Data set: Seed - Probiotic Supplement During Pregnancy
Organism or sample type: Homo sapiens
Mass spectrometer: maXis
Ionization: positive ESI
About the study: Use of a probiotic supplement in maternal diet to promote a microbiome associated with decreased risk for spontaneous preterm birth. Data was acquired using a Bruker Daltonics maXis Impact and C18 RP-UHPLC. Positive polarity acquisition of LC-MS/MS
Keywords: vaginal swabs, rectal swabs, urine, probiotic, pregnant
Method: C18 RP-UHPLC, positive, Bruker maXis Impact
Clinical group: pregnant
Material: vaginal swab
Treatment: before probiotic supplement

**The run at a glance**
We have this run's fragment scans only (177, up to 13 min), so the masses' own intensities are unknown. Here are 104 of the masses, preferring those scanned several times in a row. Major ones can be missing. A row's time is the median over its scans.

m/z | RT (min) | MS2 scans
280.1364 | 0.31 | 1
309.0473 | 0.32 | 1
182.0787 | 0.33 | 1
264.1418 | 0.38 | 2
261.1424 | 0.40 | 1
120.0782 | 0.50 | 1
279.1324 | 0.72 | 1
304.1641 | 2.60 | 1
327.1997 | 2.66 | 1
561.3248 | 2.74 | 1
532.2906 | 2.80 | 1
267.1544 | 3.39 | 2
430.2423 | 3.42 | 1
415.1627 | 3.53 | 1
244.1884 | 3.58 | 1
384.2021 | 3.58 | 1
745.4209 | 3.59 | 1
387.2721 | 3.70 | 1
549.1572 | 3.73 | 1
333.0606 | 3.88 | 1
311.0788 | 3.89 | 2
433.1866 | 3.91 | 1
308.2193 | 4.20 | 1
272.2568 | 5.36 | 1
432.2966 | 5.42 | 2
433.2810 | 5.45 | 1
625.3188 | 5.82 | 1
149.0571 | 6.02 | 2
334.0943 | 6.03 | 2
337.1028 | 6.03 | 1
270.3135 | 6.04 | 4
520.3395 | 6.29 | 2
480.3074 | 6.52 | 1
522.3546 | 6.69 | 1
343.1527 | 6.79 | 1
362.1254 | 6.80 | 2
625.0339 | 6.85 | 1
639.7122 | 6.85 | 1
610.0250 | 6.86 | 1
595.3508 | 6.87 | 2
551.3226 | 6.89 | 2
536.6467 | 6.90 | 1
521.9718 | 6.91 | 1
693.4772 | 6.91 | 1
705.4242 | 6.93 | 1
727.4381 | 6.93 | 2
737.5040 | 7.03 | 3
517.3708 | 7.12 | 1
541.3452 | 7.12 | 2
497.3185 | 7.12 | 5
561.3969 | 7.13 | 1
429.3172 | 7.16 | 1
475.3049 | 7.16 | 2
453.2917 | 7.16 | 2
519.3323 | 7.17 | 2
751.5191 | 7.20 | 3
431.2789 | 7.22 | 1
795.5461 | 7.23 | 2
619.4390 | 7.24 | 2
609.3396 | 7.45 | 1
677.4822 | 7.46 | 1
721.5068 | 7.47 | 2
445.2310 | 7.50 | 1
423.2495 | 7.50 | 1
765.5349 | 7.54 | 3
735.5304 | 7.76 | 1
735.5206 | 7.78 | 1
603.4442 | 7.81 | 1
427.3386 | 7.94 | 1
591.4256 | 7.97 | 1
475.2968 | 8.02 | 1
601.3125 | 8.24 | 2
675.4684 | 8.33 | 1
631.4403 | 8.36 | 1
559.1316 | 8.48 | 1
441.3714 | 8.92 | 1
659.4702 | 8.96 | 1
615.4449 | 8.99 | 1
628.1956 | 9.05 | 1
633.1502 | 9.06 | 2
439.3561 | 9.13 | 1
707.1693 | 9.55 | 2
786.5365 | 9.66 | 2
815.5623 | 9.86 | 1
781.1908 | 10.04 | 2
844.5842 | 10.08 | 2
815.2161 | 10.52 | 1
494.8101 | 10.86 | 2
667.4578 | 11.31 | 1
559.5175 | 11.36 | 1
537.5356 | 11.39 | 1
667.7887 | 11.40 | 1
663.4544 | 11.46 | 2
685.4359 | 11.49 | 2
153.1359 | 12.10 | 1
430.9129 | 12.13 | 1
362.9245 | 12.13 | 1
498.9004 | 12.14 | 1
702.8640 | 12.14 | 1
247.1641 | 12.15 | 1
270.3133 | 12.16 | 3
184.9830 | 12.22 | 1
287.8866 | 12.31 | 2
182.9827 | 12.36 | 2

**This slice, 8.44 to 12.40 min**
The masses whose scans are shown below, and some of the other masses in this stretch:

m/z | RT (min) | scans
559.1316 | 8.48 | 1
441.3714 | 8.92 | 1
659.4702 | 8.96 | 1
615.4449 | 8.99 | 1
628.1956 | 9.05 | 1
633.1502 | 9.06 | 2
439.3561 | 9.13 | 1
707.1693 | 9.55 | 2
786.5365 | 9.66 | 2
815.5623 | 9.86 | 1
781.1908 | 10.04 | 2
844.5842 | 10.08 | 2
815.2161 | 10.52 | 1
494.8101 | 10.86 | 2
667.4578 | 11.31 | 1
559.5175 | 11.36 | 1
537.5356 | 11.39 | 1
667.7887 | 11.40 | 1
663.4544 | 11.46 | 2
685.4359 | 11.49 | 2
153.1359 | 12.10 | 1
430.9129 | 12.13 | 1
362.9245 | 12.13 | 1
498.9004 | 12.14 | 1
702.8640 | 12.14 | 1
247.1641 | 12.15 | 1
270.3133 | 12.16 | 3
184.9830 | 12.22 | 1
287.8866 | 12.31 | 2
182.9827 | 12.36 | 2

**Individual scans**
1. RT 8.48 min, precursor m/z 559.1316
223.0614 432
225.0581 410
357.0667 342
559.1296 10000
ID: Likely siloxane background ion. This scan alone may not settle the call.

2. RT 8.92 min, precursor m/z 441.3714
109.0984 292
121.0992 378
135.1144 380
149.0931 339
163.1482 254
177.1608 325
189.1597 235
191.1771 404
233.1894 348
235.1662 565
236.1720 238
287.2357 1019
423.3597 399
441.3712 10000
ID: Composition C30H49O2+; not identified further. This scan alone may not settle the call.

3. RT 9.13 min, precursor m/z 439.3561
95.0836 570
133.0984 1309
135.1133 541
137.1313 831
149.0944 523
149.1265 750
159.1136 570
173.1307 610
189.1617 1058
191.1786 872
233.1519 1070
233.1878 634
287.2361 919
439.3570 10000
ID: Tentative composition C30H47O2+.

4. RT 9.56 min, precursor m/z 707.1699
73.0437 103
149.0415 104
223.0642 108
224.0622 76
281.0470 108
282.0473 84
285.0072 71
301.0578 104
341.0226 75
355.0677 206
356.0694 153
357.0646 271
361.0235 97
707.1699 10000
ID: Likely siloxane background ion. This scan alone may not settle the call.

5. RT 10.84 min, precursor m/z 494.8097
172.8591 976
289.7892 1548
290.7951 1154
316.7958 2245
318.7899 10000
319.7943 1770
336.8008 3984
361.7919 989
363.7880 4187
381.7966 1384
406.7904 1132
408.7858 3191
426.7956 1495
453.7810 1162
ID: Likely inorganic or metal-containing ion.

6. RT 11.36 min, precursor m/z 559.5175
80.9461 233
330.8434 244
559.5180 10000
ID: Tentative composition C34H68N2NaO2+. Another ion of the same compound would help confirm this.

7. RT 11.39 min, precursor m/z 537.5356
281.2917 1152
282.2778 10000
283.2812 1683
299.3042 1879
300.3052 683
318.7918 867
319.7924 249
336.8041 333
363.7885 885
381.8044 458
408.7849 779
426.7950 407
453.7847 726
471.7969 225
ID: Tentatively N-[2-(hexadecanoylamino)ethyl]hexadecanamide, CCCCCCCCCCCCCCCC(=O)NCCNC(=O)CCCCCCCCCCCCCCC or a related isomer (C34H68N2O2, [M+H]+). Class: Fatty Acyls. This scan alone may not settle the call.
Peaks: m/z 282.2778 C18H36NO+; m/z 299.3042 C18H39N2O+

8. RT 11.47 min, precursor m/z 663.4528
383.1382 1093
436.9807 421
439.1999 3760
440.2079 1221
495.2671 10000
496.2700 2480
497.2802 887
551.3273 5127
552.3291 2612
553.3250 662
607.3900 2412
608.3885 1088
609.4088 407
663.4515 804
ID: Tris(2,4-di-tert-butylphenyl)phosphate, C42H63O4P, [M+H]+, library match (level 2). SMILES CC(C)(C)c1ccc(OP(=O)(Oc2ccc(C(C)(C)C)cc2C(C)(C)C)Oc2ccc(C(C)(C)C)cc2C(C)(C)C)c(C(C)(C)C)c1 A positional isomer or stereoisomer could give the same spectrum. Compound class: Organic acids and derivatives / Organic phosphoric acids and derivatives.
Peaks: m/z 383.1382 C22H24O4P+; m/z 439.1999 C26H32O4P+; m/z 495.2671 C30H40O4P+; m/z 551.3273 C34H48O4P+; m/z 607.3900 C38H56O4P+; m/z 663.4515 precursor

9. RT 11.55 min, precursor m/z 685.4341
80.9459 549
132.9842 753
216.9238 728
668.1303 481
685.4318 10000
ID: Appears at about the same time as scan 8, and together they fit one molecule, C42H63O4P, as [M+H]+ there and [M+Na]+ here. The ion is then C42H63NaO4P+.

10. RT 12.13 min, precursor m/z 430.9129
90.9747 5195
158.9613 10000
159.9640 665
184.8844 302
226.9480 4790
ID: Likely salt cluster ion.

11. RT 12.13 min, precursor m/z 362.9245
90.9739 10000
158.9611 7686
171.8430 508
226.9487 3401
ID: Likely salt cluster ion.

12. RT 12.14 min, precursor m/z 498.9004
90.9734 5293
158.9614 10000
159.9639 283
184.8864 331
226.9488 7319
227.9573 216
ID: Likely salt cluster ion.

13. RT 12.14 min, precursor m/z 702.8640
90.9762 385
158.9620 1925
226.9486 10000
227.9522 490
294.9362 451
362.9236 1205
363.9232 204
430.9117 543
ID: Likely salt cluster ion.

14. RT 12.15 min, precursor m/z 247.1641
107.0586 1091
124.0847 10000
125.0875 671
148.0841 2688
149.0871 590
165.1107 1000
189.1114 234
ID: Tentative composition C12H19N6+. This scan alone may not settle the call. Some main peaks are unassigned, so the spectrum may be mixed.

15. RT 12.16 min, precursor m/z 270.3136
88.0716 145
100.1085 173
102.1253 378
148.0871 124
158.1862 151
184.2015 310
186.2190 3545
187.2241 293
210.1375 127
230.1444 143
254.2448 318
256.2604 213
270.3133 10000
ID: Composition C18H40N+; not identified further. This scan alone may not settle the call.

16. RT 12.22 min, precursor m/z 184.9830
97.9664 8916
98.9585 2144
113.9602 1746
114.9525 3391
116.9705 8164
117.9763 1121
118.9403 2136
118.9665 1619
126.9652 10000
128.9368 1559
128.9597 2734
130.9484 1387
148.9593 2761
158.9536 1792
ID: Likely inorganic or metal-containing ion.

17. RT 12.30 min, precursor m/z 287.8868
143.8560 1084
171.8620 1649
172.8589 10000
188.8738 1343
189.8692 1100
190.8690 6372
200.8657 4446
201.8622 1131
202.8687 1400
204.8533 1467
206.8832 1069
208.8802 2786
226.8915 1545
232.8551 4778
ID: Likely inorganic or metal-containing ion.

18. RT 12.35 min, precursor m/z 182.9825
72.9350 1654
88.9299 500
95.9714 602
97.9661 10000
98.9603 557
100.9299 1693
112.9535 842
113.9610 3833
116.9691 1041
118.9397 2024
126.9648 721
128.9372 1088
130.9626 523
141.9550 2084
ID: Likely inorganic or metal-containing ion.

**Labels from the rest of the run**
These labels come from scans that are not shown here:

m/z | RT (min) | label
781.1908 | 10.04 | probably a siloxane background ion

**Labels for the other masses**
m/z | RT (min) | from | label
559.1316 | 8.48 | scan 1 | probably a siloxane background ion
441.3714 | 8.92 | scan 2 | probably C30H49O2+
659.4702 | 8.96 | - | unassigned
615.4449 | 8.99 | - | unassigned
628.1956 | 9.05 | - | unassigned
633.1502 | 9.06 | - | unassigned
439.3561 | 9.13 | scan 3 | tentatively C30H47O2+
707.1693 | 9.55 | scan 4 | probably a siloxane background ion
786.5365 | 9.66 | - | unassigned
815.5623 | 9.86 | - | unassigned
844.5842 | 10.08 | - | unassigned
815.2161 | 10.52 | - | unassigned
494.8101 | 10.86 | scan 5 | probably an inorganic or metal-containing ion
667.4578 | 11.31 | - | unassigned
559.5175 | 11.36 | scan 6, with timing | probably [M+Na]+ of the molecule that gives 537.5356 (tentatively N-[2-(hexadecanoylamino)ethyl]hexadecanamide or an isomer), usually a lab contaminant
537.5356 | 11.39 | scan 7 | tentatively N-[2-(hexadecanoylamino)ethyl]hexadecanamide or an isomer, C34H68N2O2 [M+H]+, usually a lab contaminant
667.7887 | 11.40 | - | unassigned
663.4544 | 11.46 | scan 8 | putatively Tris(2,4-di-tert-butylphenyl)phosphate, C42H63O4P [M+H]+, usually a lab contaminant
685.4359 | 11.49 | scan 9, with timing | probably [M+Na]+ of the molecule that gives 663.4544 (putatively Tris(2,4-di-tert-butylphenyl)phosphate), usually a lab contaminant
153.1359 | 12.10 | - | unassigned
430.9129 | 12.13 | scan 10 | probably a salt cluster ion
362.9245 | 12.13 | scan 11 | probably a salt cluster ion
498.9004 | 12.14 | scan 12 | probably a salt cluster ion
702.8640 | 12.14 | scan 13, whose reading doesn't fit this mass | unassigned
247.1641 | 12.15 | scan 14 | tentatively C12H19N6+ (the spectrum may be mixed)
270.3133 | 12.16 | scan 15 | probably C18H40N+
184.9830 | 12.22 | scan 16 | probably an inorganic or metal-containing ion
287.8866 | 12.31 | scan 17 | probably an inorganic or metal-containing ion
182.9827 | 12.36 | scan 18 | probably an inorganic or metal-containing ion

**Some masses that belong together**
- At 11.39 min, 2 masses probably come from one molecule, tentatively N-[2-(hexadecanoylamino)ethyl]hexadecanamide or an isomer (C34H68N2O2), usually a lab contaminant: 537.5356 [M+H]+ and 559.5175 [M+Na]+.
- At 11.46 min, 2 masses probably come from one molecule, putatively Tris(2,4-di-tert-butylphenyl)phosphate (C42H63O4P), usually a lab contaminant: 663.4544 [M+H]+ and 685.4359 [M+Na]+.